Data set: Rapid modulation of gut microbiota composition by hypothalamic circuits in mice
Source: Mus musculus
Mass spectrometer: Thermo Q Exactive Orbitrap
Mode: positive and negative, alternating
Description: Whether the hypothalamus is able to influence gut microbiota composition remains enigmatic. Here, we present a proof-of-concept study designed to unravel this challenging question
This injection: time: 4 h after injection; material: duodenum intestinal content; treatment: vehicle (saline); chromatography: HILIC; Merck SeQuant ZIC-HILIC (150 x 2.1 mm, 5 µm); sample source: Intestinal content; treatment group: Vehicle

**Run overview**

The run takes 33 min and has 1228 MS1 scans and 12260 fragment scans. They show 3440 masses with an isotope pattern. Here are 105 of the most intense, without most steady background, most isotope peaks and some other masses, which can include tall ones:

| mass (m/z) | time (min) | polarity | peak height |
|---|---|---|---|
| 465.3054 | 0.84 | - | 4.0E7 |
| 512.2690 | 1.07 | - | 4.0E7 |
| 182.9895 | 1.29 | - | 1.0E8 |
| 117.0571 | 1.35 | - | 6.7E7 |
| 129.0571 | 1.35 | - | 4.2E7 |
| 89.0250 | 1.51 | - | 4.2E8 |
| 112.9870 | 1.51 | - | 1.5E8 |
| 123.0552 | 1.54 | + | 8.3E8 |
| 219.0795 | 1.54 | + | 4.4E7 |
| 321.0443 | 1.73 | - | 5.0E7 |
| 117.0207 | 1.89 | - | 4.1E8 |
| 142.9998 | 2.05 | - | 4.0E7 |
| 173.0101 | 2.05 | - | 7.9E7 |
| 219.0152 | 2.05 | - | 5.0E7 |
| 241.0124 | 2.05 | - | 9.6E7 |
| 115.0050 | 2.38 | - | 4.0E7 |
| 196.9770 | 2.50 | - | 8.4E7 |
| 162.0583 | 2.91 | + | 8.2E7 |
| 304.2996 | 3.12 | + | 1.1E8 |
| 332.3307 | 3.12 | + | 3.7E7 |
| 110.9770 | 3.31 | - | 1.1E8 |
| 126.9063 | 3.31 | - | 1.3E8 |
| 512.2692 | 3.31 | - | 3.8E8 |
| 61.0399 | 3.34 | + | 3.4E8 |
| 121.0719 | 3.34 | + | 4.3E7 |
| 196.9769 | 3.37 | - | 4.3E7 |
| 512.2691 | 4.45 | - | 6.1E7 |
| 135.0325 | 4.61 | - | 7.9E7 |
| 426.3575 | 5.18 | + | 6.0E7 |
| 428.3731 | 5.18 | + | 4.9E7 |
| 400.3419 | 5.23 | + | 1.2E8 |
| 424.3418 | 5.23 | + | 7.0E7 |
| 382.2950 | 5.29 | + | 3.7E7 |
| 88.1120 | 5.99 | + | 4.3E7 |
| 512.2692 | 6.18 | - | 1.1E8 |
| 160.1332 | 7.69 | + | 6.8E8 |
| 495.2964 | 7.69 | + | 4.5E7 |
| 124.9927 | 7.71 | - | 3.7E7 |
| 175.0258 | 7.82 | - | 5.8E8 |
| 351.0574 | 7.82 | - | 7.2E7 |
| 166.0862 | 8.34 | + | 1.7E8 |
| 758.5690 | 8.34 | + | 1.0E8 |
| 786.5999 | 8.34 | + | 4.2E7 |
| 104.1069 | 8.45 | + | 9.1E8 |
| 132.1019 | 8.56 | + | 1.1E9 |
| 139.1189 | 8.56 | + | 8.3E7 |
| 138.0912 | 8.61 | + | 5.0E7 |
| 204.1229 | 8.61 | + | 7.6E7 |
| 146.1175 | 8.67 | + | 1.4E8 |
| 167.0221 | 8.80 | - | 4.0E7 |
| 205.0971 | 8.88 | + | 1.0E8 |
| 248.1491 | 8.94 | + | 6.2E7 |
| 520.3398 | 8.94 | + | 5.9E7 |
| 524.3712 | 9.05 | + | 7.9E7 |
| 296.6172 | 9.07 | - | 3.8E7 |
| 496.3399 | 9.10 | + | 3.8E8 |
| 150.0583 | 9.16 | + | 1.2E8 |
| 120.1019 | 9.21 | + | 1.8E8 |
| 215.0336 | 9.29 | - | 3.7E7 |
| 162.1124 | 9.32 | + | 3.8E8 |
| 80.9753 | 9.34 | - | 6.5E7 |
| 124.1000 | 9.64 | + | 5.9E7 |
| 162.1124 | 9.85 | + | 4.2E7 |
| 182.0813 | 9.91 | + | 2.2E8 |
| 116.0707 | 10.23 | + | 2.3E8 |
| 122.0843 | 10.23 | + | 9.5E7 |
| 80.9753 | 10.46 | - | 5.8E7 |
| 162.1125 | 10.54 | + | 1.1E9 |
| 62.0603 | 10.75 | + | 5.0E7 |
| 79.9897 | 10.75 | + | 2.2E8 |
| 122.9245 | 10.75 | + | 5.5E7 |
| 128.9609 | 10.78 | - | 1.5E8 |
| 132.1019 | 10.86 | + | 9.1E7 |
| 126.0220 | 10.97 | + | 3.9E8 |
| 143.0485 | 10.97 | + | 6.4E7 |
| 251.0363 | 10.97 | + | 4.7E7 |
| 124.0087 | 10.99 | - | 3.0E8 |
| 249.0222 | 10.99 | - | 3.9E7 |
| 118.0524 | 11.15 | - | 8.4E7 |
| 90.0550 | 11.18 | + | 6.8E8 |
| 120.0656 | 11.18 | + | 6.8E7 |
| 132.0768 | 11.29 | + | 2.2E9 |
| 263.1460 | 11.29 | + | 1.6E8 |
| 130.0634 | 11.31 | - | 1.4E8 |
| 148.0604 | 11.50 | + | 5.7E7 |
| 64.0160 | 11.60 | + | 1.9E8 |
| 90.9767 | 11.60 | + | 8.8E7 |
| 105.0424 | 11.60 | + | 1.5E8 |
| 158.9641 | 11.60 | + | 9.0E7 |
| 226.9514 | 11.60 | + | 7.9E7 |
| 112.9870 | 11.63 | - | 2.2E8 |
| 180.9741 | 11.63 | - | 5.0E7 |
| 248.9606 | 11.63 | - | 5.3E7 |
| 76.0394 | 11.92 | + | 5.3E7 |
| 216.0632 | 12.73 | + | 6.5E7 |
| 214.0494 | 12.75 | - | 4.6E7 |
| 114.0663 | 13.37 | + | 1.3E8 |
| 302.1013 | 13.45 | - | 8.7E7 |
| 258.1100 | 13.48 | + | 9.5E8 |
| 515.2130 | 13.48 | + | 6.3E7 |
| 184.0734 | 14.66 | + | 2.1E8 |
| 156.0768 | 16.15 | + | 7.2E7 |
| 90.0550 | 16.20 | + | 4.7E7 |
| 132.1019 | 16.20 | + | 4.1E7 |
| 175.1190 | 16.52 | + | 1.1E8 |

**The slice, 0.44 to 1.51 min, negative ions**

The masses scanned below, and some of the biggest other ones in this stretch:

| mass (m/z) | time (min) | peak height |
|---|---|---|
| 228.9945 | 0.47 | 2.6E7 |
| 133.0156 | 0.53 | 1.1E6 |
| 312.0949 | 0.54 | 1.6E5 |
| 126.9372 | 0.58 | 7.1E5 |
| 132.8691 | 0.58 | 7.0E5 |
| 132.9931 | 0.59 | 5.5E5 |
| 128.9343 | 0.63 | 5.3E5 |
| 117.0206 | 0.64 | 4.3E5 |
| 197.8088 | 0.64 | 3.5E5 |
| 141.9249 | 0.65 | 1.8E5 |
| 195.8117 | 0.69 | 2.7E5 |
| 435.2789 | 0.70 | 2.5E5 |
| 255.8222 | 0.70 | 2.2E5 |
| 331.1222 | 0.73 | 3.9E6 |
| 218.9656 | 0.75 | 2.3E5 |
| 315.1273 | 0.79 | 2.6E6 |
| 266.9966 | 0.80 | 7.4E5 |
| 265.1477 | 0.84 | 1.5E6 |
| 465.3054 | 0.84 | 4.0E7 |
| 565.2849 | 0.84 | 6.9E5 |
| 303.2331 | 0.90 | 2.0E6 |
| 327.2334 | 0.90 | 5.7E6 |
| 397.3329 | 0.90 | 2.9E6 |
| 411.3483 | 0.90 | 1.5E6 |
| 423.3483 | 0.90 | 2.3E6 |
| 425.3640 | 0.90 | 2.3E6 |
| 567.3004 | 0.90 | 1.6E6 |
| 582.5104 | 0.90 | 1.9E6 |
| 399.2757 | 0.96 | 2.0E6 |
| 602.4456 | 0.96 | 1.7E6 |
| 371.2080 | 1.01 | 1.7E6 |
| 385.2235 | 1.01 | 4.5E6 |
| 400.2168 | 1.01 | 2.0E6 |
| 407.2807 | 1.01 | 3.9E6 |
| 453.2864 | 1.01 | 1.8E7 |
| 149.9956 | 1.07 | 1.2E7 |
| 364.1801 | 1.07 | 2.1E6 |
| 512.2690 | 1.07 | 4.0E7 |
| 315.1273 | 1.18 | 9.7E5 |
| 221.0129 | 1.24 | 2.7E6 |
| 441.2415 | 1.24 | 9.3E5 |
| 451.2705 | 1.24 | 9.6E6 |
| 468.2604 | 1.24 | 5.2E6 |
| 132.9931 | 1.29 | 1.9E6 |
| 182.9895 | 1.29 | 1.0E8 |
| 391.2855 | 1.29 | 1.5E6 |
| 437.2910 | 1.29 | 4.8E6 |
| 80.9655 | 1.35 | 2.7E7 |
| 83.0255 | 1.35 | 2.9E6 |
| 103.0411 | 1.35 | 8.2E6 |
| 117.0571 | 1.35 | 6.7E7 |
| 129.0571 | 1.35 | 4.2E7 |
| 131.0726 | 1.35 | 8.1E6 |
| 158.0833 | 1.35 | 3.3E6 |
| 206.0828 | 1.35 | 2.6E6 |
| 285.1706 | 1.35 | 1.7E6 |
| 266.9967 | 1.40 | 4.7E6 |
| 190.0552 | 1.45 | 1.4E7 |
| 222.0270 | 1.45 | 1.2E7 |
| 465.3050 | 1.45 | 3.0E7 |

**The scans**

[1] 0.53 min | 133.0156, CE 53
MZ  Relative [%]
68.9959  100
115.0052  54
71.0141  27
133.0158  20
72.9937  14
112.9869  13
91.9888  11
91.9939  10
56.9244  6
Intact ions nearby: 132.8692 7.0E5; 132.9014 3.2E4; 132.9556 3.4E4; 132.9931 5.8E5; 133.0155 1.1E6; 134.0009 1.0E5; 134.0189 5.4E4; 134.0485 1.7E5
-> Ion formula probably C5HN4O-. This scan alone may not settle the call. Some main peaks are unassigned, so the spectrum may be mixed. The spectrum may be mixed.

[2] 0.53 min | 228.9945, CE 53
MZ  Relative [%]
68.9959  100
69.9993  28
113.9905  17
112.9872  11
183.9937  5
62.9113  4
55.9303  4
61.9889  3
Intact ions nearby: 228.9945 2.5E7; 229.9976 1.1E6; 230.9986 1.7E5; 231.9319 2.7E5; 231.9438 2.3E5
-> Composition C4H3F6O4-; not identified further. This scan alone may not settle the call. Estimated probability 0.96.
Peak assignments: 68.9959 = CF3- (loss of C3H3F3O4)

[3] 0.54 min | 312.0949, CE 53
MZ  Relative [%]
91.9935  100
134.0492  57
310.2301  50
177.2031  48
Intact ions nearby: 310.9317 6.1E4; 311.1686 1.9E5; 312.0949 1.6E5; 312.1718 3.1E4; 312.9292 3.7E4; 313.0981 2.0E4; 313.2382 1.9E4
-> Ion formula probably C11H14N5O6-. Some main peaks are unassigned, so the spectrum may be mixed.

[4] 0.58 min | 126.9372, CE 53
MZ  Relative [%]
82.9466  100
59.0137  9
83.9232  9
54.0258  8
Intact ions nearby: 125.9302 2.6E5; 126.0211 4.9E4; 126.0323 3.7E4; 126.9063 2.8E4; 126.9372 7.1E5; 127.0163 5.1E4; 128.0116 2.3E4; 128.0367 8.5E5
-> Likely inorganic or metal-containing ion. Estimated probability 0.65.

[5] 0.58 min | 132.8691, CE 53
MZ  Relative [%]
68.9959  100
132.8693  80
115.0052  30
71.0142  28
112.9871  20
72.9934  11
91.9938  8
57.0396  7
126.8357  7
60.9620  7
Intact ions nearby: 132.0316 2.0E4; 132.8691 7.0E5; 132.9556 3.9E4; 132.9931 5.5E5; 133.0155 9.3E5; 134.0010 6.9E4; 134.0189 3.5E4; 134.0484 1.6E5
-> No confident match or formula. The spectrum may be mixed.

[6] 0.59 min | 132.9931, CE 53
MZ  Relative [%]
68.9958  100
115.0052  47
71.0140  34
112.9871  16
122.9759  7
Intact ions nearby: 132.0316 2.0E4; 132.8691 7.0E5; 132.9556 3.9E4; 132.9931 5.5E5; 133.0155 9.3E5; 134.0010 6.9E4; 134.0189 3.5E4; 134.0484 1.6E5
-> Fragments with one fitting formula: 71.0140 C3H3O2-. The spectrum may be mixed.

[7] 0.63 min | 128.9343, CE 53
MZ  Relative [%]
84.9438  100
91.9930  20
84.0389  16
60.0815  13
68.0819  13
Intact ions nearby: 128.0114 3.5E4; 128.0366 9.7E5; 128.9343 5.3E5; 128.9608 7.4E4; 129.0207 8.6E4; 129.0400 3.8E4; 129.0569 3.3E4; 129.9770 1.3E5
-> Mass differences fit CO2 to 84.9438.

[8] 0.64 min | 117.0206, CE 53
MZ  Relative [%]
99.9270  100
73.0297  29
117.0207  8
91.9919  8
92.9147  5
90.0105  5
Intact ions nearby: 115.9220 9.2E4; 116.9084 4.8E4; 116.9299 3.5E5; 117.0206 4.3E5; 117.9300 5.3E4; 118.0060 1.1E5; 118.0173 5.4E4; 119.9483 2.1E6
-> Likely inorganic or metal-containing ion. This scan alone may not settle the call. Estimated probability 0.78.

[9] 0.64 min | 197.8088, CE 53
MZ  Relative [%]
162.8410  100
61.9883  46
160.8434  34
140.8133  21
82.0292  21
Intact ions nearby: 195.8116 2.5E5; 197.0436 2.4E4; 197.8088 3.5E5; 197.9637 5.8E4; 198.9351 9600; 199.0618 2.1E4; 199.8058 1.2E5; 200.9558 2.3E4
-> Likely inorganic or metal-containing ion. Estimated probability 0.65.

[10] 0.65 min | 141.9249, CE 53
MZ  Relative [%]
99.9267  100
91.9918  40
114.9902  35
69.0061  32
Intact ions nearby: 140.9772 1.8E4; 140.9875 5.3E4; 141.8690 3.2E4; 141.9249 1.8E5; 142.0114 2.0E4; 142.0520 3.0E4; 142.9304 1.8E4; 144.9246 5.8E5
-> Likely inorganic or metal-containing ion. This scan alone may not settle the call. Estimated probability 0.74.

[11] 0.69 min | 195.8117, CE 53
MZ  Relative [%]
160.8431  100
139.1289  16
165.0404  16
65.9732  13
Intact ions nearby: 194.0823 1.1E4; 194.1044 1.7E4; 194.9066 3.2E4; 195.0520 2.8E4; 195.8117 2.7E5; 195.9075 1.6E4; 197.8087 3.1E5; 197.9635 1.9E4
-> Likely inorganic or metal-containing ion. Estimated probability 0.65.

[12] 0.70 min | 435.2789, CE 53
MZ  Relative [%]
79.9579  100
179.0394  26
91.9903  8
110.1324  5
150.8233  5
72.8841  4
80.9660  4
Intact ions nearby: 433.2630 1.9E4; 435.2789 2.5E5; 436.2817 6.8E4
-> Ion formula probably C22H43O6S-. Estimated probability 0.52.
Peak assignments: 80.9660 = HO3S-; 179.0394 = C6H11O4S-

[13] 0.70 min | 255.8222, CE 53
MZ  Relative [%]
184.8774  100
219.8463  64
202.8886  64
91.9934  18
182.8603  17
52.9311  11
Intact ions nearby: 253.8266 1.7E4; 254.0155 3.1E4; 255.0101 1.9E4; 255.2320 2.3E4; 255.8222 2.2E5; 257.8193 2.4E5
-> Likely inorganic or metal-containing ion. Estimated probability 0.80.

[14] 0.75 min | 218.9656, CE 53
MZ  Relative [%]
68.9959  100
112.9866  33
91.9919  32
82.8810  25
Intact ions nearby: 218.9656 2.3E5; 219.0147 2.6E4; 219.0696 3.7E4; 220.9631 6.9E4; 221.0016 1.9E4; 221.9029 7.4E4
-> [M+Cl]- of C3H2F6O2, probably 1,1,1,3,3,3-hexafluoropropane-2,2-diol, OC(O)(C(F)(F)F)C(F)(F)F. This scan alone may not settle the call. Estimated probability 0.76.
Possible structures for C3H2F6O2 [M+Cl]- (probability): 1,1,1,3,3,3-hexafluoropropane-2,2-diol, OC(O)(C(F)(F)F)C(F)(F)F 76%; none of these 24%
Peak assignments: 68.9959 = CF3- (loss of C2H2ClF3O2)

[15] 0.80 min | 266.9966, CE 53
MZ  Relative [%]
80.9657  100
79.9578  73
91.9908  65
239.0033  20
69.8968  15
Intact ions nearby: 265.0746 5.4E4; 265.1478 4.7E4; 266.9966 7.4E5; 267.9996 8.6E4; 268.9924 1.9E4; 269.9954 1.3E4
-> Likely inorganic or metal-containing ion. This scan alone may not settle the call. Estimated probability 0.78.

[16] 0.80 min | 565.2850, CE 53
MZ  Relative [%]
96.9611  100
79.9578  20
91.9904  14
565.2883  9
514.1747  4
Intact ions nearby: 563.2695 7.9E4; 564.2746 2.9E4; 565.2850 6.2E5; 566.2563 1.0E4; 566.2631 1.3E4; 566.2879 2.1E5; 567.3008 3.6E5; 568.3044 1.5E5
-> Ion formula probably C30H45O8S-. Estimated probability 0.59.
Peak assignments: 96.9611 = HO4S-; 565.2883 = precursor

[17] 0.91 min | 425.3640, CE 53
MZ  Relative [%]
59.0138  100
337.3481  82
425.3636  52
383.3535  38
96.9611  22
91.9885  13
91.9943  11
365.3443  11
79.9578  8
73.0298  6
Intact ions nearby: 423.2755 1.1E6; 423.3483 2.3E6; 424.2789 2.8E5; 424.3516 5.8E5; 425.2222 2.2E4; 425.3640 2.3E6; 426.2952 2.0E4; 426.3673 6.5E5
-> Composition C26H49O4-; not identified further. Estimated probability 0.93.
Peak assignments: 59.0138 = C2H3O2-; 73.0298 = C3H5O2-; 337.3481 = C23H45O- (loss of C3H4O3); 383.3535 = C24H47O3- (loss of C2H2O); 425.3636 = precursor

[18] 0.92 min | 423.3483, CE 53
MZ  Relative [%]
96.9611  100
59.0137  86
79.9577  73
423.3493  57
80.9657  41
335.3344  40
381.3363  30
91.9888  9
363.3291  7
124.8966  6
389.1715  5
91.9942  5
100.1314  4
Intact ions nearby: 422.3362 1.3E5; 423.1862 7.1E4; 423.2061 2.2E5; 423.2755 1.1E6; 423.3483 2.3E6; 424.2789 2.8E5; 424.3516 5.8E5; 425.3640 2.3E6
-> Ion formula probably C26H47O4-.

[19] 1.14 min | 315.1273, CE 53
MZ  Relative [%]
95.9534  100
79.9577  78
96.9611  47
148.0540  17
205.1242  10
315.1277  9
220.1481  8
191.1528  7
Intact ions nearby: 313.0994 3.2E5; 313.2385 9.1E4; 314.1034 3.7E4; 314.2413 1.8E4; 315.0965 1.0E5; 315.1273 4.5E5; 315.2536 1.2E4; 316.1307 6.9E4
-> Ion C15H23O5S-, likely [M-H]- of C15H24O5S; structure open. Estimated probability 0.98.
Peak assignments: 96.9611 = HO4S-; 148.0540 = C9H8O2-•; 205.1242 = C13H17O2- (loss of C2H6O3S); 315.1277 = precursor

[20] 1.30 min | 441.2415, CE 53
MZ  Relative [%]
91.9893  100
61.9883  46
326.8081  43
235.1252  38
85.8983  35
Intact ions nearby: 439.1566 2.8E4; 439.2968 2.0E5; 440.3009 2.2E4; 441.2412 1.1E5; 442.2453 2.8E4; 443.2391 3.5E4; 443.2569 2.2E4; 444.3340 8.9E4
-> Ion formula probably C24H38ClO5-. Another ion of the same compound would help confirm this.

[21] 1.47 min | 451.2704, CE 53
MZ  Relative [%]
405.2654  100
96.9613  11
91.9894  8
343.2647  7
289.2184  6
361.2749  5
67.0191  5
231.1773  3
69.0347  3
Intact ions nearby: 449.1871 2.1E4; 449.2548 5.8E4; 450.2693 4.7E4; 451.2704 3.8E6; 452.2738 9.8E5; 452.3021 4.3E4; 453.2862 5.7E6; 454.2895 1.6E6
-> Elutes with scan 20, and the two masses fit one molecule, C24H38O5, as [M+Cl]- there and [M+HCOO]- here. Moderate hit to 3-Dehydrocholic acid, CC(CCC(=O)O)C1CCC2C3C(O)CC4CC(=O)CCC4(C)C3CC(O)C12C; C24H38O5 as [M+HCOO]-. The formula is firmer than the structure. Alternative with the same formula: 7-Ketodeoxycholic acid (CC(CCC(=O)O)C1CCC2C3C(=O)CC4CC(O)CCC4(C)C3CC(O)C12C).
Peak assignments: 69.0347 = C4H5O-; 289.2184 = C19H29O2- (loss of C6H10O5); 343.2647 = C23H35O2- (loss of C2H4O5); 361.2749 = C23H37O3- (loss of C2H2O4); 405.2654 = C24H37O5- (loss of CH2O2)

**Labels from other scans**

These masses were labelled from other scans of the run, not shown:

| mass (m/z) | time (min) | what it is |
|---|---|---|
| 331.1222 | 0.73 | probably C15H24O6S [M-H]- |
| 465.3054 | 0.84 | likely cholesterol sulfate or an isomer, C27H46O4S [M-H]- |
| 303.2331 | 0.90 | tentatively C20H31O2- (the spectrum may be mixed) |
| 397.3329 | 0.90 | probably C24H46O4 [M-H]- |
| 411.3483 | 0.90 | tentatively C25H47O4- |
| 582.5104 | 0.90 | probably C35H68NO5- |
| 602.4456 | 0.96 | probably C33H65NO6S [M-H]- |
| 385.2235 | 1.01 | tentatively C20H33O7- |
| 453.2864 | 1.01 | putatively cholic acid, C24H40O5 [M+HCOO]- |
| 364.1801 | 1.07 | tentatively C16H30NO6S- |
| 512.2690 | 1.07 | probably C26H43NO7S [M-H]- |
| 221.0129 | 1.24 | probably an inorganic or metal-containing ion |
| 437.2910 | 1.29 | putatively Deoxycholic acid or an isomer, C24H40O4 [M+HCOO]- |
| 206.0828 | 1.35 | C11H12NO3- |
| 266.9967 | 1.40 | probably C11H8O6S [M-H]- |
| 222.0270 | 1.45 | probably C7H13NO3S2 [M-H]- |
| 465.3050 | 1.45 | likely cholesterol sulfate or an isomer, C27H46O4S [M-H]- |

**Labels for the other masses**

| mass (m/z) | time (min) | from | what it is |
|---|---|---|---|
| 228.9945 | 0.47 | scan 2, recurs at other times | probably C4H3F6O4- (perhaps background, or a peak's tail) |
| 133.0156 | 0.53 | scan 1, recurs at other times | tentatively C5HN4O- (the spectrum may be mixed) (perhaps background, or a peak's tail) |
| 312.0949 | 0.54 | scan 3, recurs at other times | tentatively C11H14N5O6- (the spectrum may be mixed) (perhaps background, or a peak's tail) |
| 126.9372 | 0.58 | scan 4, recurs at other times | probably an inorganic or metal-containing ion (perhaps background, or a peak's tail) |
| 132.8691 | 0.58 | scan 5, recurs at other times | no label (perhaps background, or a peak's tail) |
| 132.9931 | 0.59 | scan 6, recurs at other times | no label (perhaps background, or a peak's tail) |
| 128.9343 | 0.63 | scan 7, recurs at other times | no label (perhaps background, or a peak's tail) |
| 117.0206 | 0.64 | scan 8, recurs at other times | probably an inorganic or metal-containing ion (perhaps background, or a peak's tail) |
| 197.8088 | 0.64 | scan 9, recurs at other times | probably an inorganic or metal-containing ion (perhaps background, or a peak's tail) |
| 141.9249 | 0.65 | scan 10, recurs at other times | probably an inorganic or metal-containing ion (perhaps background, or a peak's tail) |
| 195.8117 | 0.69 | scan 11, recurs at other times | probably an inorganic or metal-containing ion (perhaps background, or a peak's tail) |
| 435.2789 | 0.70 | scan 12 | tentatively C22H43O6S- |
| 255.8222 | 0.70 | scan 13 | probably an inorganic or metal-containing ion |
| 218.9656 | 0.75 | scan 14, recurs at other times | likely 1,1,1,3,3,3-hexafluoropropane-2,2-diol, C3H2F6O2 [M+Cl]-, usually a lab contaminant (perhaps background, or a peak's tail) |
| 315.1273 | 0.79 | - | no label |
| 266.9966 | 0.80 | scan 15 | probably an inorganic or metal-containing ion |
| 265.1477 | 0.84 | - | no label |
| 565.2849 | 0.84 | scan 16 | tentatively C30H45O8S- |
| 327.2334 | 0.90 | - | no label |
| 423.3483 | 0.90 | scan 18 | tentatively C26H47O4- |
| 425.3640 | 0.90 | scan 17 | C26H49O4- |
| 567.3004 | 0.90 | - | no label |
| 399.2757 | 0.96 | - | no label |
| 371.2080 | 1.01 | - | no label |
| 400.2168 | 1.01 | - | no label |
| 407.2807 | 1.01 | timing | probably [M-H]- of the molecule that gives 453.2864 (putatively cholic acid) |
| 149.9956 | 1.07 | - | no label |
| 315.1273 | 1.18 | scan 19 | probably C15H24O5S [M-H]- |
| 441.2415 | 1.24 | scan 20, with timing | probably [M+Cl]- of the molecule that gives 451.2705 (tentatively 3-Dehydrocholic acid or an isomer) |
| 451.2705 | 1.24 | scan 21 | tentatively 3-Dehydrocholic acid or an isomer, C24H38O5 [M+HCOO]- |
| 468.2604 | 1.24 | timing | probably [M+NO3]- of the molecule that gives 451.2705 (tentatively 3-Dehydrocholic acid or an isomer) |
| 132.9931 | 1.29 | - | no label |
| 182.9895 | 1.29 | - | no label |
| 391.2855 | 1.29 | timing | probably [M-H]- of the molecule that gives 437.2910 (putatively Deoxycholic acid or an isomer) |
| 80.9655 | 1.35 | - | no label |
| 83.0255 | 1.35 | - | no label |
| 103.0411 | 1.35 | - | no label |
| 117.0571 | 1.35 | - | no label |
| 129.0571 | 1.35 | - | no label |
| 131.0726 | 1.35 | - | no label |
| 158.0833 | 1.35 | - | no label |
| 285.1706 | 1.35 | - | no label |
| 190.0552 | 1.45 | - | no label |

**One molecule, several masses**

- At 1.01 min, 2 masses probably come from one molecule, putatively cholic acid (C24H40O5): 453.2864 [M+HCOO]- and 407.2807 [M-H]-.
- At 1.24 min, 3 masses probably come from one molecule, tentatively 3-Dehydrocholic acid or an isomer (C24H38O5): 451.2705 [M+HCOO]-, 441.2415 [M+Cl]- and 468.2604 [M+NO3]-.
- At 1.29 min, 2 masses probably come from one molecule, putatively Deoxycholic acid or an isomer (C24H40O4): 437.2910 [M+HCOO]- and 391.2855 [M-H]-.